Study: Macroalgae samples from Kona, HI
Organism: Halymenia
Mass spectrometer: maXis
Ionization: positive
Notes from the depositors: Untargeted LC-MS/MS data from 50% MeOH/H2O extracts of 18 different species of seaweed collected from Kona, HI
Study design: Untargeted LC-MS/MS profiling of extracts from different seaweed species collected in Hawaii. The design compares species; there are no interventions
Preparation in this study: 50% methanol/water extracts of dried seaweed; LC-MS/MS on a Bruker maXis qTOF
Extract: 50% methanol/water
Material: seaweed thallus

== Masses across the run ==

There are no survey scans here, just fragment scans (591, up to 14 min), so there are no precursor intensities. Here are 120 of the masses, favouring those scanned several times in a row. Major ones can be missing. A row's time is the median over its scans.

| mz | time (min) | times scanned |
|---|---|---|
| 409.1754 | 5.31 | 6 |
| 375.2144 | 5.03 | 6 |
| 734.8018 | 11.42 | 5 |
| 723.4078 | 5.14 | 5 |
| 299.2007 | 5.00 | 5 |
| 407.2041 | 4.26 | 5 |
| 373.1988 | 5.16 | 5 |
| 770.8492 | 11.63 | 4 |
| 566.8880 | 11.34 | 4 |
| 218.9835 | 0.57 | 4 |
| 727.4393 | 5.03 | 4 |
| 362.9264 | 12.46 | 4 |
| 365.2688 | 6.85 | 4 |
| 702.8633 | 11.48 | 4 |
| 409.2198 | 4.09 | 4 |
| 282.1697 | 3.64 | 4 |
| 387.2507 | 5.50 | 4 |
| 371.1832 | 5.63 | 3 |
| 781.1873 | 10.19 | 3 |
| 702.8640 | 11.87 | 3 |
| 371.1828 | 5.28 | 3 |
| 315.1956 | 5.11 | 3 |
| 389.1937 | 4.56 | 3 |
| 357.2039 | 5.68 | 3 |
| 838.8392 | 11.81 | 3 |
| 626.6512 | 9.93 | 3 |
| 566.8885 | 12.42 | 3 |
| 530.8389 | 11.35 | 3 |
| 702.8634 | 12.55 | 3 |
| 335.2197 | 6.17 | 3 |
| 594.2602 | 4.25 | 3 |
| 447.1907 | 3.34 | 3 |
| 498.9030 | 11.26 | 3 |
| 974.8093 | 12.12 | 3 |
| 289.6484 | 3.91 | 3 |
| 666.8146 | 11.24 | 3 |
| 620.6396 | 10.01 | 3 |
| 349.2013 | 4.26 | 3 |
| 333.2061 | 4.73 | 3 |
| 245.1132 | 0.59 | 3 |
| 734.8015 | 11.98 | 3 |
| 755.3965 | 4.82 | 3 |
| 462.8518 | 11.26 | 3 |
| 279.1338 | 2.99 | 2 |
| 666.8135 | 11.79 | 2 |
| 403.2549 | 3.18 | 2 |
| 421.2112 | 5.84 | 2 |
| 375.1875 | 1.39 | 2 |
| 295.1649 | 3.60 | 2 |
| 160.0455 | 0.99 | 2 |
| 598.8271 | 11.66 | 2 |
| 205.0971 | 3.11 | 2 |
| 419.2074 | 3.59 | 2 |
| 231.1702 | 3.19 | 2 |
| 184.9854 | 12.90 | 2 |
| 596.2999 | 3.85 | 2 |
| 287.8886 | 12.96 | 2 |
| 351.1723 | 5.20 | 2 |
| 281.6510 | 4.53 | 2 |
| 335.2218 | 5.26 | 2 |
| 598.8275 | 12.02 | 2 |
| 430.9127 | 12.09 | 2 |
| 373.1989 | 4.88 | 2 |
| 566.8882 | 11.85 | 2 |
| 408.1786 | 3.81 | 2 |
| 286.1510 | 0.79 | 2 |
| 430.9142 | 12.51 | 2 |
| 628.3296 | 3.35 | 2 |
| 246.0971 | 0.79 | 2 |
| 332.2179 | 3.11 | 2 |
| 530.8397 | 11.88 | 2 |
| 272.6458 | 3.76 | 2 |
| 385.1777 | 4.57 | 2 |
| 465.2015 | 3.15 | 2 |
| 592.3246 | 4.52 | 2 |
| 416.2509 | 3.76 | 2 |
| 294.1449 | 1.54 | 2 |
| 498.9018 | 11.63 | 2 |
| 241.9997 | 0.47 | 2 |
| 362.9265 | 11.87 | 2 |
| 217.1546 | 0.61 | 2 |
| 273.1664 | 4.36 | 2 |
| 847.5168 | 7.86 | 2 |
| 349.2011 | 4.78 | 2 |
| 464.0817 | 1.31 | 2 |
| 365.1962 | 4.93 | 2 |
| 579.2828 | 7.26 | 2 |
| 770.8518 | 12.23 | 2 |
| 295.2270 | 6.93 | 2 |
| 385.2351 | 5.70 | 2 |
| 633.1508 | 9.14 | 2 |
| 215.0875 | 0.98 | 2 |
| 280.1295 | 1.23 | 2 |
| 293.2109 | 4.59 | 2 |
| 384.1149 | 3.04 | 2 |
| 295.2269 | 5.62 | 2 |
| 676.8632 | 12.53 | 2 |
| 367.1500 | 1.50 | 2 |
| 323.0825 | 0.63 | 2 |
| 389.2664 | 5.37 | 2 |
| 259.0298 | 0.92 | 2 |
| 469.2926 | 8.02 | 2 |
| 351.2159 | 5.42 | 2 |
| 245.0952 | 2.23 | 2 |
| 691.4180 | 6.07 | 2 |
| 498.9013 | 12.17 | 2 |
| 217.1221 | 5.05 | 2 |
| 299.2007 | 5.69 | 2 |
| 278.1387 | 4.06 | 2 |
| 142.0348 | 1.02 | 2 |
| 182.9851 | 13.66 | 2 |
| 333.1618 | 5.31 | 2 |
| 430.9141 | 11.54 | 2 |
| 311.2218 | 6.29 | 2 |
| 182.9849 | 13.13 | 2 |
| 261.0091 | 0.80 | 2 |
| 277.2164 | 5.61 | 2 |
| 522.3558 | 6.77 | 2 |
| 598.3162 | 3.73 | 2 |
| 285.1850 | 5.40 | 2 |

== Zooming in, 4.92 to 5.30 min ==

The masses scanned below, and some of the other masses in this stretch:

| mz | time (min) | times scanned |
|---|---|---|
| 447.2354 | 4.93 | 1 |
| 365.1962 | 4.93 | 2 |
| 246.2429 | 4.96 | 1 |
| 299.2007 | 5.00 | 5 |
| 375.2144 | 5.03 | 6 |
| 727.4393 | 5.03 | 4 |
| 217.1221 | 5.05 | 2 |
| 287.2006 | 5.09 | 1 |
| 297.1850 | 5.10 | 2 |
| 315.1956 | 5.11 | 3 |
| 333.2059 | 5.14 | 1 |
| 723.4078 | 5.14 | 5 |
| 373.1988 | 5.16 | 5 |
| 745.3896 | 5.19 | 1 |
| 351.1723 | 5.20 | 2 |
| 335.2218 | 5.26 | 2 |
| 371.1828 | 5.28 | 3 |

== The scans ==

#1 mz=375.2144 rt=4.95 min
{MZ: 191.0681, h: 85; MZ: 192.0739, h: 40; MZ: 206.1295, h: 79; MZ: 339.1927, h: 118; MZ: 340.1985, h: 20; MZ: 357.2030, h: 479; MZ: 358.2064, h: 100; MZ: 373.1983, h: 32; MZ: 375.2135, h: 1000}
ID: The ion is C20H32NaO5+. Likely class: Fatty Acyls.
Peaks: 191.0681 C9H12NaO3+; 206.1295 C13H18O2+•; 357.2030 C20H30NaO4+ (H2O lost); 375.2135 precursor
Candidates for C20H32O5 [M+Na]+, with the chance of each: 0.07 Levuglandin D2, CCCCCC(O)C=CC(C(C)=O)C(C=O)CC=CCCCC(=O)O; 0.06 PGD2 (LMFA03010004), CCCCCC(O)C=CC1C(=O)CC(O)C1CC=CCCCC(=O)O; 0.05 PGI2, CCCCCC(O)C=CC1C(O)CC2OC(=CCCCC(=O)O)CC21; 0.82 none of these

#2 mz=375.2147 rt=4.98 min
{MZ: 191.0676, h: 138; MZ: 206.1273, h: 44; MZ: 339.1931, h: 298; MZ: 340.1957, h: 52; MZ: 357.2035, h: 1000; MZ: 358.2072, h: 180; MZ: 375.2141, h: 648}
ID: The ion is C20H32NaO5+.
Peaks: 191.0676 C9H12NaO3+; 357.2035 C20H30NaO4+ (H2O lost); 375.2141 precursor
Candidates for C20H32O5 [M+Na]+, with the chance of each: 0.07 Levuglandin D2, CCCCCC(O)C=CC(C(C)=O)C(C=O)CC=CCCCC(=O)O; 0.06 PGD2 (LMFA03010004), CCCCCC(O)C=CC1C(=O)CC(O)C1CC=CCCCC(=O)O; 0.05 PGI2, CCCCCC(O)C=CC1C(O)CC2OC(=CCCCC(=O)O)CC21; 0.82 none of these

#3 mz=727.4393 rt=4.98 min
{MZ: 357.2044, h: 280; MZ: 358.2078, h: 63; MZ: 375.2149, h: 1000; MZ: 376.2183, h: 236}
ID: Best ion formula, uncertain: C40H64NaO10+.

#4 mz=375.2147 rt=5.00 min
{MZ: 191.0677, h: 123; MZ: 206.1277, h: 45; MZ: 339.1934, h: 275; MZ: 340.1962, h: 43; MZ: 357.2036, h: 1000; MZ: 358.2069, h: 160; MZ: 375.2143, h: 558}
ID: The ion is C20H32NaO5+.
Peaks: 191.0677 C9H12NaO3+; 357.2036 C20H30NaO4+ (H2O lost); 375.2143 precursor
Candidates for C20H32O5 [M+Na]+, with the chance of each: 0.07 Levuglandin D2, CCCCCC(O)C=CC(C(C)=O)C(C=O)CC=CCCCC(=O)O; 0.06 PGD2 (LMFA03010004), CCCCCC(O)C=CC1C(=O)CC(O)C1CC=CCCCC(=O)O; 0.05 PGI2, CCCCCC(O)C=CC1C(O)CC2OC(=CCCCC(=O)O)CC21; 0.82 none of these

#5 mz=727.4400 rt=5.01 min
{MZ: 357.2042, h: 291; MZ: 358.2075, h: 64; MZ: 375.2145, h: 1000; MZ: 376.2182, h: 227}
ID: Best ion formula, uncertain: C40H64NaO10+.
Peaks: 357.2042 C20H30NaO4+; 375.2145 C20H32NaO5+

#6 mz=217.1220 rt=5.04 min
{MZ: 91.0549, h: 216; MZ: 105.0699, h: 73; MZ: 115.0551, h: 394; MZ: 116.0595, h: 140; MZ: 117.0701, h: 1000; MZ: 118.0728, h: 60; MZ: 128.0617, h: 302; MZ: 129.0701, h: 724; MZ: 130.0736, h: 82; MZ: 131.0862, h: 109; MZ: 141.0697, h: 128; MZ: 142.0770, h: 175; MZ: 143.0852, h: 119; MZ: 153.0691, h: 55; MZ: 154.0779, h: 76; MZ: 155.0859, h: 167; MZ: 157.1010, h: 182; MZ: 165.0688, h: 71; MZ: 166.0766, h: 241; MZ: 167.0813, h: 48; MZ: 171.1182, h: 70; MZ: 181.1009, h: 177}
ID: Ion C14H17O2+, likely [M+H]+ of C14H16O2; structure open.
Peaks: 91.0549 C7H7+; 105.0699 C8H9+; 115.0551 C9H7+; 117.0701 C9H9+; 128.0617 C10H8+•; 129.0701 C10H9+ (C4H8O2 lost); 131.0862 C10H11+ (C4H6O2 lost); 141.0697 C11H9+ (C3H8O2 lost); 142.0770 C11H10+•; 143.0852 C11H11+ (C3H6O2 lost); 153.0691 C12H9+; 155.0859 C12H11+ (C2H6O2 lost); 157.1010 C12H13+ (C2H4O2 lost); 181.1009 C14H13+ (2 H2O lost)

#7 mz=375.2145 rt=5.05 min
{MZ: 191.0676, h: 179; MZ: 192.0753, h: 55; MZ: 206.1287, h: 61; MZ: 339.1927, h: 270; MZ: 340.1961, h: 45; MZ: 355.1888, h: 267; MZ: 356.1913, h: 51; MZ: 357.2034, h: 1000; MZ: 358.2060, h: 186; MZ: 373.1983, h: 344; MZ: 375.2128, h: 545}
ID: The ion is C20H32NaO5+. Likely class: Fatty Acyls.
Peaks: 191.0676 C9H12NaO3+; 357.2034 C20H30NaO4+ (H2O lost); 375.2128 precursor
Candidates for C20H32O5 [M+Na]+, with the chance of each: 0.07 Levuglandin D2, CCCCCC(O)C=CC(C(C)=O)C(C=O)CC=CCCCC(=O)O; 0.06 PGD2 (LMFA03010004), CCCCCC(O)C=CC1C(=O)CC(O)C1CC=CCCCC(=O)O; 0.05 PGI2, CCCCCC(O)C=CC1C(O)CC2OC(=CCCCC(=O)O)CC21; 0.82 none of these

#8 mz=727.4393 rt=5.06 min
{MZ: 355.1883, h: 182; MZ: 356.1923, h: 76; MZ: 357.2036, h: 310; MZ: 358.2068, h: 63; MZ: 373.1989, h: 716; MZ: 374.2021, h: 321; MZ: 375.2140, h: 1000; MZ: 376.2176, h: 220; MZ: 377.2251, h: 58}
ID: Best ion formula, uncertain: C40H64NaO10+.
Peaks: 355.1883 C20H28NaO4+; 357.2036 C20H30NaO4+; 373.1989 C20H30NaO5+; 375.2140 C20H32NaO5+

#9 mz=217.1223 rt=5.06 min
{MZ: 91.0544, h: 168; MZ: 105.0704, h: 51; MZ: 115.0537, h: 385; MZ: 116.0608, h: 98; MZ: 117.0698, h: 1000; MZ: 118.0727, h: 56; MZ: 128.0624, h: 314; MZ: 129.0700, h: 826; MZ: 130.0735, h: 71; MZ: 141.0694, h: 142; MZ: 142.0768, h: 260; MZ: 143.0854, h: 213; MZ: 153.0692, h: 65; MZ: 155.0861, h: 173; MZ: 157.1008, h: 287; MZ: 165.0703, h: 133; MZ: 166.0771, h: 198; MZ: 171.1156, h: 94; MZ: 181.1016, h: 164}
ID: Ion C14H17O2+, likely [M+H]+ of C14H16O2; structure open.
Peaks: 91.0544 C7H7+; 105.0704 C8H9+; 115.0537 C9H7+; 117.0698 C9H9+; 128.0624 C10H8+•; 129.0700 C10H9+ (C4H8O2 lost); 141.0694 C11H9+ (C3H8O2 lost); 142.0768 C11H10+•; 143.0854 C11H11+ (C3H6O2 lost); 153.0692 C12H9+; 155.0861 C12H11+ (C2H6O2 lost); 157.1008 C12H13+ (C2H4O2 lost); 165.0703 C13H9+; 166.0771 C13H10+•; 181.1016 C14H13+ (2 H2O lost)

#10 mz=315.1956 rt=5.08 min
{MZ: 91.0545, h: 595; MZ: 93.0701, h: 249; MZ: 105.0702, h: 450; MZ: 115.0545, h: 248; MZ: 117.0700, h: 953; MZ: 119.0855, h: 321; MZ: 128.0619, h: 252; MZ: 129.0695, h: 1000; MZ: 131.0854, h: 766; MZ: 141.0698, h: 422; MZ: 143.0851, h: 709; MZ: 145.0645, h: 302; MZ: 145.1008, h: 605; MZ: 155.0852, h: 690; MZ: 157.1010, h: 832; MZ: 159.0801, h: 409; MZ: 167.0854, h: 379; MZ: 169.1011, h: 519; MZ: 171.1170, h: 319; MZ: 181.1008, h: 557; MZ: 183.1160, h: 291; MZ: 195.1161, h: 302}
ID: The ion is C20H27O3+.
Peaks: 91.0545 C7H7+; 93.0701 C7H9+; 105.0702 C8H9+; 115.0545 C9H7+; 117.0700 C9H9+; 119.0855 C9H11+; 128.0619 C10H8+•; 129.0695 C10H9+; 131.0854 C10H11+; 141.0698 C11H9+; 143.0851 C11H11+; 145.0645 C10H9O+; 145.1008 C11H13+; 155.0852 C12H11+; 157.1010 C12H13+; 159.0801 C11H11O+; 167.0854 C13H11+; 169.1011 C13H13+; 171.1170 C13H15+; 181.1008 C14H13+; 183.1160 C14H15+; 195.1161 C15H15+

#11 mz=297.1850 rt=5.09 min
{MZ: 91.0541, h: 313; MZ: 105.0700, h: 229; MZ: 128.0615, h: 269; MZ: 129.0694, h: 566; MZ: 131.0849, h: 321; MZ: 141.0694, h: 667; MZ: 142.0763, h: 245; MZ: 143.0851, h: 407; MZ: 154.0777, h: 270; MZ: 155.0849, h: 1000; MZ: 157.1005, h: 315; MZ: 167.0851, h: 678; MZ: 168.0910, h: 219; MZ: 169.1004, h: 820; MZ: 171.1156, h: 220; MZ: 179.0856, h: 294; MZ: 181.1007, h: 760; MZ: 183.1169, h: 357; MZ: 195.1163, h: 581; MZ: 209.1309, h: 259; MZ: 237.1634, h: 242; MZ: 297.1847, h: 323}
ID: The ion is C20H25O2+.
Peaks: 91.0541 C7H7+; 105.0700 C8H9+; 128.0615 C10H8+•; 129.0694 C10H9+; 131.0849 C10H11+; 141.0694 C11H9+; 143.0851 C11H11+; 154.0777 C12H10+•; 155.0849 C12H11+; 157.1005 C12H13+; 167.0851 C13H11+; 169.1004 C13H13+; 179.0856 C14H11+; 181.1007 C14H13+; 183.1169 C14H15+; 195.1163 C15H15+; 237.1634 C18H21+ (C2H4O2 lost); 297.1847 precursor

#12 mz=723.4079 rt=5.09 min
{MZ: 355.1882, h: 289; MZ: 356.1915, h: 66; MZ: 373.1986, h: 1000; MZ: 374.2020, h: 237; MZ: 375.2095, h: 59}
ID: The ion is C40H60NaO10+.
Peaks: 355.1882 C20H28NaO4+; 373.1986 C20H30NaO5+

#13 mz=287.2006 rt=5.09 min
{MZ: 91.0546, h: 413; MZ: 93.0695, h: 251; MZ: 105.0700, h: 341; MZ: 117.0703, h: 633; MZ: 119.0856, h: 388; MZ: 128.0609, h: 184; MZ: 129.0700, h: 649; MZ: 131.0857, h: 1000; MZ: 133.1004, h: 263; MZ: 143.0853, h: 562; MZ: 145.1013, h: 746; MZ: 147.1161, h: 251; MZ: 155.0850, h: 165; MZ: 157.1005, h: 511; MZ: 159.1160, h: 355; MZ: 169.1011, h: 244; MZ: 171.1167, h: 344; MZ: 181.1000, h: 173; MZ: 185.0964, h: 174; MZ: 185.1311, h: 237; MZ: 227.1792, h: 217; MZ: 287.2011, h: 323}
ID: The ion is C19H27O2+.
Peaks: 91.0546 C7H7+; 93.0695 C7H9+; 105.0700 C8H9+; 117.0703 C9H9+; 119.0856 C9H11+; 129.0700 C10H9+; 131.0857 C10H11+; 133.1004 C10H13+; 143.0853 C11H11+; 145.1013 C11H13+; 147.1161 C11H15+; 155.0850 C12H11+; 157.1005 C12H13+; 159.1160 C12H15+; 169.1011 C13H13+; 171.1167 C13H15+; 185.0964 C13H13O+; 227.1792 C17H23+ (C2H4O2 lost); 287.2011 precursor

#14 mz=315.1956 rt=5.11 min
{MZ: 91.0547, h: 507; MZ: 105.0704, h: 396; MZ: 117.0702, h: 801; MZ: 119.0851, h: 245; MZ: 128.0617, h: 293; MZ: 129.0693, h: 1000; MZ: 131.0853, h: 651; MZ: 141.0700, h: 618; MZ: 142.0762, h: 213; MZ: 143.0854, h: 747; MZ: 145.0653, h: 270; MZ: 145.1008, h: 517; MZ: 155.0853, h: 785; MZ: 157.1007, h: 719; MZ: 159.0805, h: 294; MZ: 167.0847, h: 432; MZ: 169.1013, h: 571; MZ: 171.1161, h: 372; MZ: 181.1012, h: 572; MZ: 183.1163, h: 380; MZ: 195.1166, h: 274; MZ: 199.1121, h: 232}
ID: The ion is C20H27O3+.
Peaks: 91.0547 C7H7+; 105.0704 C8H9+; 117.0702 C9H9+; 119.0851 C9H11+; 128.0617 C10H8+•; 129.0693 C10H9+; 131.0853 C10H11+; 141.0700 C11H9+; 143.0854 C11H11+; 145.0653 C10H9O+; 145.1008 C11H13+; 155.0853 C12H11+; 157.1007 C12H13+; 159.0805 C11H11O+; 167.0847 C13H11+; 169.1013 C13H13+; 171.1161 C13H15+; 181.1012 C14H13+; 183.1163 C14H15+; 195.1166 C15H15+; 199.1121 C14H15O+

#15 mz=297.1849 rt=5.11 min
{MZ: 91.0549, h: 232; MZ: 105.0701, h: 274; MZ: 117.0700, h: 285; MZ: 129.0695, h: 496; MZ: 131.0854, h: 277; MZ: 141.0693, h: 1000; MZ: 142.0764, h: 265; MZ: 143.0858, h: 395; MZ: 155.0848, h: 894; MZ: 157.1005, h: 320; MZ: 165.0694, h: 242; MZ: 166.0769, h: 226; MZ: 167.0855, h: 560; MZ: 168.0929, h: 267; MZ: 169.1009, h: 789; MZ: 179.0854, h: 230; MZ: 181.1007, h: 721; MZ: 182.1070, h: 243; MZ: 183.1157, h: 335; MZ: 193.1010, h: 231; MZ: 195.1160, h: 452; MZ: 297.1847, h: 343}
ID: The ion is C20H25O2+.
Peaks: 91.0549 C7H7+; 105.0701 C8H9+; 117.0700 C9H9+; 129.0695 C10H9+; 131.0854 C10H11+; 141.0693 C11H9+; 143.0858 C11H11+; 155.0848 C12H11+; 157.1005 C12H13+; 165.0694 C13H9+; 166.0769 C13H10+•; 167.0855 C13H11+; 168.0929 C13H12+•; 169.1009 C13H13+; 179.0854 C14H11+; 181.1007 C14H13+; 193.1010 C15H13+; 195.1160 C15H15+; 297.1847 precursor

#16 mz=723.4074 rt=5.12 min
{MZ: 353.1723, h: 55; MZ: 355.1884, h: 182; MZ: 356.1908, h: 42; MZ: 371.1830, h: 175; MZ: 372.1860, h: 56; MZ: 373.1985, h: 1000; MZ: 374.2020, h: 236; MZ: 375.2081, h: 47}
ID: The ion is C40H60NaO10+.
Peaks: 353.1723 C20H26NaO4+; 355.1884 C20H28NaO4+; 371.1830 C20H28NaO5+; 373.1985 C20H30NaO5+

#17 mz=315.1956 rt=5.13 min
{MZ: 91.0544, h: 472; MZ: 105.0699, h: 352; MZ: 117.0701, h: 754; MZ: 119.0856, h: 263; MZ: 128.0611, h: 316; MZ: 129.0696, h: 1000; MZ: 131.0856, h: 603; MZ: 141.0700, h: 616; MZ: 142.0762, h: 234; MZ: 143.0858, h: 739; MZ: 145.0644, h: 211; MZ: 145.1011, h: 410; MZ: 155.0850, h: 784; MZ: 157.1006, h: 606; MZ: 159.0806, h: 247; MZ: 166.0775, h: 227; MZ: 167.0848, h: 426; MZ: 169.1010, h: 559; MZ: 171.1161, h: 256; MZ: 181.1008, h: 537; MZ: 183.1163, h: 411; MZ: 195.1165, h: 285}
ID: The ion is C20H27O3+.
Peaks: 91.0544 C7H7+; 105.0699 C8H9+; 117.0701 C9H9+; 119.0856 C9H11+; 128.0611 C10H8+•; 129.0696 C10H9+; 131.0856 C10H11+; 141.0700 C11H9+; 143.0858 C11H11+; 145.0644 C10H9O+; 145.1011 C11H13+; 155.0850 C12H11+; 157.1006 C12H13+; 159.0806 C11H11O+; 166.0775 C13H10+•; 167.0848 C13H11+; 169.1010 C13H13+; 171.1161 C13H15+; 181.1008 C14H13+; 183.1163 C14H15+; 195.1165 C15H15+

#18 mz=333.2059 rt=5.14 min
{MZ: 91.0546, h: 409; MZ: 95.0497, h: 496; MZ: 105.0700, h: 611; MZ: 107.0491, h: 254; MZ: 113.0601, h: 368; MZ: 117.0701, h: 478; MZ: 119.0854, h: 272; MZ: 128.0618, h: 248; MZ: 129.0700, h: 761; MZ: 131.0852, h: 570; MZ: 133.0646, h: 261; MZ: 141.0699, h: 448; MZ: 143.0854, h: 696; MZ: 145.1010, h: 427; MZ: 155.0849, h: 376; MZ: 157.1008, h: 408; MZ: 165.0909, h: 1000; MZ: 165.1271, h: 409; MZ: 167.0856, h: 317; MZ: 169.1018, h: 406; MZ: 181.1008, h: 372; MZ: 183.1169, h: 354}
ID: Ion C20H29O4+, likely [M+H]+ of C20H28O4; structure open.
Peaks: 91.0546 C7H7+; 95.0497 C6H7O+; 105.0700 C8H9+; 107.0491 C7H7O+; 113.0601 C6H9O2+; 117.0701 C9H9+; 119.0854 C9H11+; 128.0618 C10H8+•; 129.0700 C10H9+; 131.0852 C10H11+; 133.0646 C9H9O+; 141.0699 C11H9+; 143.0854 C11H11+; 145.1010 C11H13+; 155.0849 C12H11+; 157.1008 C12H13+; 165.0909 C10H13O2+; 165.1271 C11H17O+; 167.0856 C13H11+; 169.1018 C13H13+; 181.1008 C14H13+; 183.1169 C14H15+

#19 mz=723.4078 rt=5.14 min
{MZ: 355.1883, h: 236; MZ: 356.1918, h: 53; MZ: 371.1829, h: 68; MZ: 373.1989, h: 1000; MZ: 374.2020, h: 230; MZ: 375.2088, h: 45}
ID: The ion is C40H60NaO10+.
Peaks: 355.1883 C20H28NaO4+; 371.1829 C20H28NaO5+; 373.1989 C20H30NaO5+

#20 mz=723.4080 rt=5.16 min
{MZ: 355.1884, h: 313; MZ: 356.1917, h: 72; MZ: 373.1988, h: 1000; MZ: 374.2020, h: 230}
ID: The ion is C40H60NaO10+.
Peaks: 355.1884 C20H28NaO4+; 373.1988 C20H30NaO5+

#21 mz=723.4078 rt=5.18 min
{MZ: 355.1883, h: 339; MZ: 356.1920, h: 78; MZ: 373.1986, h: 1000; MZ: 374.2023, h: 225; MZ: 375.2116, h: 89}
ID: The ion is C40H60NaO10+.
Peaks: 355.1883 C20H28NaO4+; 373.1986 C20H30NaO5+; 375.2116 C29H27+

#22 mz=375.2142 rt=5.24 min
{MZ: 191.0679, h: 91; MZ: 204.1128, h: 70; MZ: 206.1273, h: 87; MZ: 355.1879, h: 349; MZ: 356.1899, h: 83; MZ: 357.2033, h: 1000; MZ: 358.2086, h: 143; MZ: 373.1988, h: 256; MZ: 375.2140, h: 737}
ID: The ion is C20H32NaO5+. Likely class: Fatty Acyls.
Peaks: 191.0679 C9H12NaO3+; 357.2033 C20H30NaO4+ (H2O lost); 375.2140 precursor
Candidates for C20H32O5 [M+Na]+, with the chance of each: 0.07 Levuglandin D2, CCCCCC(O)C=CC(C(C)=O)C(C=O)CC=CCCCC(=O)O; 0.06 PGD2 (LMFA03010004), CCCCCC(O)C=CC1C(=O)CC(O)C1CC=CCCCC(=O)O; 0.05 PGI2, CCCCCC(O)C=CC1C(O)CC2OC(=CCCCC(=O)O)CC21; 0.82 none of these

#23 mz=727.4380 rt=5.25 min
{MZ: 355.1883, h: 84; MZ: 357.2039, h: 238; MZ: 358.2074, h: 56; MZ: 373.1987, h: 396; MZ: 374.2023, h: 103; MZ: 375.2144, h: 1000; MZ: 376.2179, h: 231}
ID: Best ion formula, uncertain: C40H64NaO10+.
Peaks: 355.1883 C20H28NaO4+; 357.2039 C20H30NaO4+; 373.1987 C20H30NaO5+; 375.2144 C20H32NaO5+

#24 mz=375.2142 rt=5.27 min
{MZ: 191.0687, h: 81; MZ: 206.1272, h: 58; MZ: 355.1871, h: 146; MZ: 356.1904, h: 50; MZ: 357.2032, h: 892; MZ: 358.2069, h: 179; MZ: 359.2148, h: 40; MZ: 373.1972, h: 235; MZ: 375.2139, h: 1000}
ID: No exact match. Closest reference: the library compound, CC(CCC(=O)O)C1CCC2(O)C3C(O)CC4CC(O)CCC4(C)C3CCC12C ([M+Na]+ 431.2768), shifted by -56.0626 (-C4H8). So [M+Na]+ of C20H32O5. The formula is firmer than the structure.
Peaks: 357.2032 C20H30NaO4+ (H2O lost); 375.2139 precursor

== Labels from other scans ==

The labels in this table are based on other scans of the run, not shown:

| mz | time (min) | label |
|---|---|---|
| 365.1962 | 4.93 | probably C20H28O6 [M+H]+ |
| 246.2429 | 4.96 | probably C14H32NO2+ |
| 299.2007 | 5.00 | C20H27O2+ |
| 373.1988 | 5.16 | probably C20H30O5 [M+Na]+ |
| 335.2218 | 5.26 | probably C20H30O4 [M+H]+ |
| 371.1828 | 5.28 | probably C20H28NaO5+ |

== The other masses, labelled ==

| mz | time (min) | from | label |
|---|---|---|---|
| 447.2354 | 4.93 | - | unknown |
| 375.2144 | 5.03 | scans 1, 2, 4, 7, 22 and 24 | probably C20H32O5 [M+Na]+ |
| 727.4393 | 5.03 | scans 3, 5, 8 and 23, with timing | probably [2M+Na]+ of the molecule that gives 375.2144 (C20H32O5) |
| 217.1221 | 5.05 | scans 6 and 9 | probably C14H16O2 [M+H]+ |
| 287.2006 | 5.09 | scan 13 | C19H27O2+ |
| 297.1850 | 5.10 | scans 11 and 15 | C20H25O2+ |
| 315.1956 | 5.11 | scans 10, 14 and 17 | C20H27O3+ |
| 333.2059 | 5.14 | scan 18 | probably C20H28O4 [M+H]+ |
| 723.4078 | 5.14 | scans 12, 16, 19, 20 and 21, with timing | probably [2M+Na]+ of the molecule that gives 373.1988 (C20H30O5) |
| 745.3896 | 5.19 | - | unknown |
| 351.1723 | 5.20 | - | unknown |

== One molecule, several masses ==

- At 5.03 min, 2 masses probably come from one molecule, C20H32O5: 375.2144 [M+Na]+ and 727.4393 [2M+Na]+.
- At 5.16 min, 2 masses probably come from one molecule, C20H30O5: 373.1988 [M+Na]+ and 723.4078 [2M+Na]+.